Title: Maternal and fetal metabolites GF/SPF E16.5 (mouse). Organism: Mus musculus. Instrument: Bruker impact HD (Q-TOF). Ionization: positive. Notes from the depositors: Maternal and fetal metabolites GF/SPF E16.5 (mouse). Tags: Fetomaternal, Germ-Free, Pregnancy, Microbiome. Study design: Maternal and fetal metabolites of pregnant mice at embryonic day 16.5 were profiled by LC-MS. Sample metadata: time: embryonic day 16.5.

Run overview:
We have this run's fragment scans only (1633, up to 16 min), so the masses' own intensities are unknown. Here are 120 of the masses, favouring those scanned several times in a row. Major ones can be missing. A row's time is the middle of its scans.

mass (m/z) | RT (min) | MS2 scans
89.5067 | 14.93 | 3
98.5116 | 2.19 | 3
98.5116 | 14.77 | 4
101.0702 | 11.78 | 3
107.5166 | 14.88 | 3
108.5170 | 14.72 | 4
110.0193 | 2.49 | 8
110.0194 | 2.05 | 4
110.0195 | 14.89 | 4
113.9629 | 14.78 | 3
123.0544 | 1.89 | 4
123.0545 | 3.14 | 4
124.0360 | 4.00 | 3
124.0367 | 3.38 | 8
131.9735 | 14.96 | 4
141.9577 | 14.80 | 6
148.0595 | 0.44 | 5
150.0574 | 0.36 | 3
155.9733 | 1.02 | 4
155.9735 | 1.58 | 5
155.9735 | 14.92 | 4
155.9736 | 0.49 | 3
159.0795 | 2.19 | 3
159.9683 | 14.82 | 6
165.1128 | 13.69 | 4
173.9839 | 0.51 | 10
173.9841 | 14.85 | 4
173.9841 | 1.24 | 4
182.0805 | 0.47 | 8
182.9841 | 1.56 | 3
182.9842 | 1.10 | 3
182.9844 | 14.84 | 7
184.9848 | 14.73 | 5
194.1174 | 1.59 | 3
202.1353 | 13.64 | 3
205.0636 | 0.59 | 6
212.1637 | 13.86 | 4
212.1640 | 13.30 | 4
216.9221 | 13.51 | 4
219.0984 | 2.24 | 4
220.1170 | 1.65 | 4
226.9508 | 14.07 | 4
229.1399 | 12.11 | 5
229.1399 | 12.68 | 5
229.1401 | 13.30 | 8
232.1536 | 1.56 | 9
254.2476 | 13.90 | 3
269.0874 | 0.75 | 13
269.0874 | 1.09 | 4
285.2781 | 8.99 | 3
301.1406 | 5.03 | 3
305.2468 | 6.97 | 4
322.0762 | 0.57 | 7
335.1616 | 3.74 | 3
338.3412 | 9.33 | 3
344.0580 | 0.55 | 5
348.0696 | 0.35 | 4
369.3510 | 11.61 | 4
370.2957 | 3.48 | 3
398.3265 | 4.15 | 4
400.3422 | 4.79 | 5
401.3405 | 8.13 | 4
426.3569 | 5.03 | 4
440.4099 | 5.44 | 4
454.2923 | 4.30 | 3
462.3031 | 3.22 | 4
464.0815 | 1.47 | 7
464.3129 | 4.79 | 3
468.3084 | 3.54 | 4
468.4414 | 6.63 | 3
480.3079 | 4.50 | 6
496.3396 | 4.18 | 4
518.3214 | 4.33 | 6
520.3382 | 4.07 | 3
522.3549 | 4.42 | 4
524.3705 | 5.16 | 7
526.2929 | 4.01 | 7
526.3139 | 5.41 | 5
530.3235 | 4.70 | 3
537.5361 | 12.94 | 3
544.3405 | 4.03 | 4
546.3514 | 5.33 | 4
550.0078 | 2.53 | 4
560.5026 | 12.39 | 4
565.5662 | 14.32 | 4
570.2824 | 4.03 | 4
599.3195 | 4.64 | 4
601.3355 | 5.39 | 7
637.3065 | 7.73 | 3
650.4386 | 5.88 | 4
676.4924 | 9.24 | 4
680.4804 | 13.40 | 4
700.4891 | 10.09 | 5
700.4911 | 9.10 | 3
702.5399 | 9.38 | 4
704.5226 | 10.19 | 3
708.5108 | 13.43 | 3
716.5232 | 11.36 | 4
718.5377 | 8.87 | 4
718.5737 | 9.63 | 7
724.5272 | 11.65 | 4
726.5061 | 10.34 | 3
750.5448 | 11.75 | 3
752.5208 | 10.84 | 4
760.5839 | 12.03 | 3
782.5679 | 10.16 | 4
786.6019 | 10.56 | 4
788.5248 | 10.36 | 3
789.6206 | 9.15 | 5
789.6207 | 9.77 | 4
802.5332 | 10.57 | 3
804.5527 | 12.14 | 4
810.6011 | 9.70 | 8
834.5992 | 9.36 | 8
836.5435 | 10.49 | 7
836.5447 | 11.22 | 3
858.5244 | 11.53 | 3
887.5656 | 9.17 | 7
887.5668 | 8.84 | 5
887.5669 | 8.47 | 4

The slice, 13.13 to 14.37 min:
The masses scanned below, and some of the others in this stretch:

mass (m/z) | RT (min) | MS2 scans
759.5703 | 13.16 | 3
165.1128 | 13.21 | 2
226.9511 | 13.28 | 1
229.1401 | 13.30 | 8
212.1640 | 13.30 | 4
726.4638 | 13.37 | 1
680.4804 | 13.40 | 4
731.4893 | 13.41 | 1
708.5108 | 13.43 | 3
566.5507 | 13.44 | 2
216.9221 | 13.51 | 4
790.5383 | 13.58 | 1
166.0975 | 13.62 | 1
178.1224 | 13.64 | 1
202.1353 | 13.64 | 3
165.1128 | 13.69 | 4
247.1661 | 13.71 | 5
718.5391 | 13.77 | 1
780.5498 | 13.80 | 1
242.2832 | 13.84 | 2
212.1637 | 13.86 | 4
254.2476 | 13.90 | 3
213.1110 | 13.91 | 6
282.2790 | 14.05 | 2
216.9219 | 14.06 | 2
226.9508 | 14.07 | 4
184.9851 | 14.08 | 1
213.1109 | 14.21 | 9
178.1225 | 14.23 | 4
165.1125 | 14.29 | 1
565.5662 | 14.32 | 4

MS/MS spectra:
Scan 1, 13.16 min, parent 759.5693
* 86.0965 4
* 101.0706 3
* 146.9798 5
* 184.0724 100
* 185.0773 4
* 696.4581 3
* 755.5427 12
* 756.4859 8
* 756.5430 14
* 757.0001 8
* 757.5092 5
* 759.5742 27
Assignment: Likely the lipid PC 34:2 (C42H80NO8P, [M+H]+). What was isolated is the M+1 isotope of that ion. Estimated probability 0.78.

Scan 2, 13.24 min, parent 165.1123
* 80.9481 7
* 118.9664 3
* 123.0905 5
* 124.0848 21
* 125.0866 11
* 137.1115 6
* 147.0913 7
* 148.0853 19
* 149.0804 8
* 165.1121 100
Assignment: Ion formula probably C8H13N4+. This scan alone may not settle the call.

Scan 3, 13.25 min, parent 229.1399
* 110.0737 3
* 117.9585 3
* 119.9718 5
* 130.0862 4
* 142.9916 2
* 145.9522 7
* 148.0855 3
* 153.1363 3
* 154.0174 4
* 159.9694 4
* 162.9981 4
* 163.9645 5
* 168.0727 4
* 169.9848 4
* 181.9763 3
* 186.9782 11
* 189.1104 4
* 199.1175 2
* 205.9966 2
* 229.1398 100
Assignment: By mass alone: 148.0855 C8H10N3+.

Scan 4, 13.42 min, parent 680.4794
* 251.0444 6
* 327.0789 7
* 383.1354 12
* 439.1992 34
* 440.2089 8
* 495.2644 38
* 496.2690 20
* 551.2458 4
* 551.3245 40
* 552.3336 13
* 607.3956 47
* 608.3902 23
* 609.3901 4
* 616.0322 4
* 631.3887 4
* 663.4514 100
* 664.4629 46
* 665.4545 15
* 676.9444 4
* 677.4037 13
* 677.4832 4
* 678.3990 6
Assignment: [M+NH4]+ of C42H63O4P; best candidate, uncertain: Tris(2,4-di-tert-butylphenyl)phosphate, CC(C)(C)c1ccc(OP(=O)(Oc2ccc(C(C)(C)C)cc2C(C)(C)C)Oc2ccc(C(C)(C)C)cc2C(C)(C)C)c(C(C)(C)C)c1. Estimated probability 0.60.
Fragment ions: 251.0444 C12H12O4P+ | 439.1992 C26H32O4P+ | 495.2644 C30H40O4P+ | 496.2690 C30H41O4P+• | 551.3245 C34H48O4P+ | 552.3336 C34H49O4P+• | 663.4514 C42H64O4P+ (NH3 lost)
Structure candidates for C42H63O4P [M+NH4]+, most likely first: Tris(2,4-di-tert-butylphenyl)phosphate, CC(C)(C)c1ccc(OP(=O)(Oc2ccc(C(C)(C)C)cc2C(C)(C)C)Oc2ccc(C(C)(C)C)cc2C(C)(C)C)c(C(C)(C)C)c1, p=60% | not listed, p=40%

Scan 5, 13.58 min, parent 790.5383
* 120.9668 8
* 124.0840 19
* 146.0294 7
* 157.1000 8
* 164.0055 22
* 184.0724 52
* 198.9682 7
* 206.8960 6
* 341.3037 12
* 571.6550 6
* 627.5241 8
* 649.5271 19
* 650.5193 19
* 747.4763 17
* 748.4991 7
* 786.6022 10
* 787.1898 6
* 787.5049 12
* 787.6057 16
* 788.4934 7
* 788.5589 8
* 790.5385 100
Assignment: Ion formula probably C45H77NO8P+.

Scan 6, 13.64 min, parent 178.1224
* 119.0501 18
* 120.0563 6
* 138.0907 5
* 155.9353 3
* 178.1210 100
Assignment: Ion C11H16NO+, likely [M+H]+ of C11H15NO; structure open.

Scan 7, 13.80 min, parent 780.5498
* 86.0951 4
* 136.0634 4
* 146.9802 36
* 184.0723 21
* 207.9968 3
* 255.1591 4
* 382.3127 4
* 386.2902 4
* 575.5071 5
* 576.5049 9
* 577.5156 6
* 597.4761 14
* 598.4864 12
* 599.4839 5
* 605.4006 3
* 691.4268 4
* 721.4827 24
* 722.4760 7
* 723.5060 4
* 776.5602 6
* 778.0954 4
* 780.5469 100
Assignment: Likely the lipid PC 34:2 (C42H80NO8P, [M+Na]+). Estimated probability 0.89.
Fragment ions: 86.0951 C5H12N+ | 146.9802 C2H5NaO4P+ | 207.9968 C3H8NNaO6P+ | 255.1591 C14H23O4+ | 780.5469 precursor

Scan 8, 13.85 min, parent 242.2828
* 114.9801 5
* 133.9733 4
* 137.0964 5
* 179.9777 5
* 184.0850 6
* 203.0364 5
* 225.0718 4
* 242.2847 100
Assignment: Composition C16H36N+; not identified further. This scan alone may not settle the call.

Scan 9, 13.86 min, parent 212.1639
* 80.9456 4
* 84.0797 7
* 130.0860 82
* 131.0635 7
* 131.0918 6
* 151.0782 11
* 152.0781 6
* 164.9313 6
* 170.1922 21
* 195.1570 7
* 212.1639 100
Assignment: Ion C12H22NO2+, likely [M+H]+ of C12H21NO2; structure open. Estimated probability 0.87.
Fragment ions: 84.0797 C5H10N+ | 130.0860 C6H12NO2+ (C6H10 lost) | 212.1639 precursor

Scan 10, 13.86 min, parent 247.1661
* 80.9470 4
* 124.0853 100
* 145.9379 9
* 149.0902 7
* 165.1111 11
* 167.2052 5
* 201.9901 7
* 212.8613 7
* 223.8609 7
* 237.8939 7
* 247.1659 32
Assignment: Ion formula probably C12H19N6+. This scan alone may not settle the call. Some main peaks are unassigned, so the spectrum may be mixed.

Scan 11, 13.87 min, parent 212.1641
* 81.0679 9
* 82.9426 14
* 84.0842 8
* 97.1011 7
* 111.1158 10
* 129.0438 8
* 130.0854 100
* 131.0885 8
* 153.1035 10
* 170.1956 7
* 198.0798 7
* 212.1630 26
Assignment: Ion C12H22NO2+, likely [M+H]+ of C12H21NO2; structure open. This scan alone may not settle the call. Estimated probability 0.81.
Fragment ions: 97.1011 C7H13+ | 111.1158 C8H15+ | 130.0854 C6H12NO2+ (C6H10 lost) | 212.1630 precursor

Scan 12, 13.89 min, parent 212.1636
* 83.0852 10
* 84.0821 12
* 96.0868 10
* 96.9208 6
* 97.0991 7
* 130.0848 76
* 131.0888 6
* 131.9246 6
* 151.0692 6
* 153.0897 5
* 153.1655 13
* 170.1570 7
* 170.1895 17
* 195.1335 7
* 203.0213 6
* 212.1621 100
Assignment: Ion C12H22NO2+, likely [M+H]+ of C12H21NO2; structure open. This scan alone may not settle the call. Estimated probability 0.81.
Fragment ions: 83.0852 C6H11+ | 130.0848 C6H12NO2+ (C6H10 lost) | 153.0897 C9H13O2+ (C3H9N lost) | 212.1621 precursor

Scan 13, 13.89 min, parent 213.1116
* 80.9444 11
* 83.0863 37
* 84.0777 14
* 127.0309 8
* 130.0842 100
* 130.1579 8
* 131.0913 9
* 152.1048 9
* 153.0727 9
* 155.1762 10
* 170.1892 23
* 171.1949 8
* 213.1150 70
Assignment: Not annotated.

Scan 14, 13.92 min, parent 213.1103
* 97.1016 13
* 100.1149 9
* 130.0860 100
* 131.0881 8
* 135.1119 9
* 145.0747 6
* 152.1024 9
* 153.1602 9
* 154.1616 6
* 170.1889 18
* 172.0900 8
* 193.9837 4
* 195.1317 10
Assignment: By mass alone: 145.0747 C9H9N2+, 135.1119 C5H15N2O2+.

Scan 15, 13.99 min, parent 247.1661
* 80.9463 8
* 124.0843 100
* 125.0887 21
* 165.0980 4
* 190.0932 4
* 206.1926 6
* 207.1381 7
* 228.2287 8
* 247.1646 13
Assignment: Ion formula probably C12H19N6+. This scan alone may not settle the call. Some main peaks are unassigned, so the spectrum may be mixed.

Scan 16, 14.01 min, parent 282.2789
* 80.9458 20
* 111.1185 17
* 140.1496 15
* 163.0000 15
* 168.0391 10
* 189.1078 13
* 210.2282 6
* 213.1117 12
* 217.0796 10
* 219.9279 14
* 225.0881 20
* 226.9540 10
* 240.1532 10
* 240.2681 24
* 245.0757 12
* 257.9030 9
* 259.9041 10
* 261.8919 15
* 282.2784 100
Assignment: Composition C18H36NO+; not identified further. Some main peaks are unassigned, so the spectrum may be mixed.

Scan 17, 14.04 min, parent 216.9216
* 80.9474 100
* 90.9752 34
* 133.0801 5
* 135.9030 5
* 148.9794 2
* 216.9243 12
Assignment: Reads as inorganic or metal-containing ion. Estimated probability 0.80.

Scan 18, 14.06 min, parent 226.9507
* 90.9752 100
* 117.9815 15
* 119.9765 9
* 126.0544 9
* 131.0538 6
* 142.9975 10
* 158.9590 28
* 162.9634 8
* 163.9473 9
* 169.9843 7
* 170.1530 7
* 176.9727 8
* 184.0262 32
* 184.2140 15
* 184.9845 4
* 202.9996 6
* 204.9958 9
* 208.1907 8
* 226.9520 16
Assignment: Reads as salt cluster ion. This scan alone may not settle the call. Estimated probability 0.78.

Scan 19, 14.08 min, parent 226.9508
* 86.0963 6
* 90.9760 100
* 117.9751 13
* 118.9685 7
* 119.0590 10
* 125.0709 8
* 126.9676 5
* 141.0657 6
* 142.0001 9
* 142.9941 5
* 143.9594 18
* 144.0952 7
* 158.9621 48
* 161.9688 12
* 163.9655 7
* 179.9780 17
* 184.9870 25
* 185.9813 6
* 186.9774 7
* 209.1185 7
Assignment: Reads as salt cluster ion. Estimated probability 0.80.

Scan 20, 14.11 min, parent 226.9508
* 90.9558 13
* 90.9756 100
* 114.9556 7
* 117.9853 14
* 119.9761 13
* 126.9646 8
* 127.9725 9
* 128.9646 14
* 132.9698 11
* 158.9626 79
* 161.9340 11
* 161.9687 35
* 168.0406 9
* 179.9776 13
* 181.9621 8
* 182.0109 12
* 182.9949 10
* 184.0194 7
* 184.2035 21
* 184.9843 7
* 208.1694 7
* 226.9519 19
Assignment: Reads as salt cluster ion. Estimated probability 0.65.

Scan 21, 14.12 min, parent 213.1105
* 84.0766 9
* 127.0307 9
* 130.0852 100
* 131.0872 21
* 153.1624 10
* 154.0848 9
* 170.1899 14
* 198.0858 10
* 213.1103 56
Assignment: Unassigned.

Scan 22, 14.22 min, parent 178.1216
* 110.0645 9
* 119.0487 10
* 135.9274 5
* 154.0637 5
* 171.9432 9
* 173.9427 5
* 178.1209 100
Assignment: Ion formula probably C11H16NO+. This scan alone may not settle the call.

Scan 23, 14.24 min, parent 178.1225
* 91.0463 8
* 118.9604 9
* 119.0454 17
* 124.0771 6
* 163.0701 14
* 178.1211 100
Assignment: Ion formula probably C11H16NO+.

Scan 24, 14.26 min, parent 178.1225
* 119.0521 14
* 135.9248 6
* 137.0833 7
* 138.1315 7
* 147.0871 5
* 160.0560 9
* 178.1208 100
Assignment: Ion C11H16NO+, likely [M+H]+ of C11H15NO; structure open.

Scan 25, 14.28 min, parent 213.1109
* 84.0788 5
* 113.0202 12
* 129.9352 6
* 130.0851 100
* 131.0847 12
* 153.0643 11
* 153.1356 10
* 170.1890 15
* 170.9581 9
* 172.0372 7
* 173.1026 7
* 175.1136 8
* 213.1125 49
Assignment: Not annotated.

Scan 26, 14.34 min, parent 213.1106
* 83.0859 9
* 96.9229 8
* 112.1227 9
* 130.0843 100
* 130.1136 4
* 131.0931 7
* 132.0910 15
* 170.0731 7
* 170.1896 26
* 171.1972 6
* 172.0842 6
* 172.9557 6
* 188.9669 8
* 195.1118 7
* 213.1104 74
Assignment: By mass alone: 83.0859 C6H11+.

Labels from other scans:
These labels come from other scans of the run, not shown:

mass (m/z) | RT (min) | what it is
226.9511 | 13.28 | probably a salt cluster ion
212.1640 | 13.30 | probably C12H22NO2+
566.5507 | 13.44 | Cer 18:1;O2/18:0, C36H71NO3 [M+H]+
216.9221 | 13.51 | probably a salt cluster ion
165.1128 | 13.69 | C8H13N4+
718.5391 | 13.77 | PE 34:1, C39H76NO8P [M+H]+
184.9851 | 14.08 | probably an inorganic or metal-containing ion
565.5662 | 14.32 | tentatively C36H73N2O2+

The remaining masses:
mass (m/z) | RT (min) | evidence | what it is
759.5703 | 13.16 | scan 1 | perhaps an isotope peak of C42H81NO8P+
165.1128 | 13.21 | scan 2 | tentatively C8H13N4+
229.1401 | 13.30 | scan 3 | unlabelled
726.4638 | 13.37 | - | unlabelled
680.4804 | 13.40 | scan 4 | tentatively Tris(2,4-di-tert-butylphenyl)phosphate, C42H63O4P [M+NH4]+, usually a lab contaminant
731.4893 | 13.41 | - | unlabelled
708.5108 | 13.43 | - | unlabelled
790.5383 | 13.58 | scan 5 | tentatively C45H77NO8P+
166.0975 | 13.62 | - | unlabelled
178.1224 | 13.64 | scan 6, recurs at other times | probably C11H15NO [M+H]+ (perhaps background, or a peak's tail)
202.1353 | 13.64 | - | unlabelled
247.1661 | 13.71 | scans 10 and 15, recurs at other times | tentatively C12H19N6+ (the spectrum may be mixed) (perhaps background, or a peak's tail)
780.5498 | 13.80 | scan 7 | likely PC 34:2, C42H80NO8P [M+Na]+
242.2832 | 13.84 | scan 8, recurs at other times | probably C16H36N+ (perhaps background, or a peak's tail)
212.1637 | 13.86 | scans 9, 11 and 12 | probably C12H21NO2 [M+H]+
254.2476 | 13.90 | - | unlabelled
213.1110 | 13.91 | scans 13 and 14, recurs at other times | unlabelled (perhaps background, or a peak's tail)
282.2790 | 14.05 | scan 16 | probably C18H36NO+ (the spectrum may be mixed)
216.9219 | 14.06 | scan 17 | probably an inorganic or metal-containing ion
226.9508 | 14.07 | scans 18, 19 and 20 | probably a salt cluster ion
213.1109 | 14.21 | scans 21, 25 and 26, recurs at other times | unlabelled (perhaps background, or a peak's tail)
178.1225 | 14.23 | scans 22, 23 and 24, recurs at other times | probably C11H15NO [M+H]+ (perhaps background, or a peak's tail)
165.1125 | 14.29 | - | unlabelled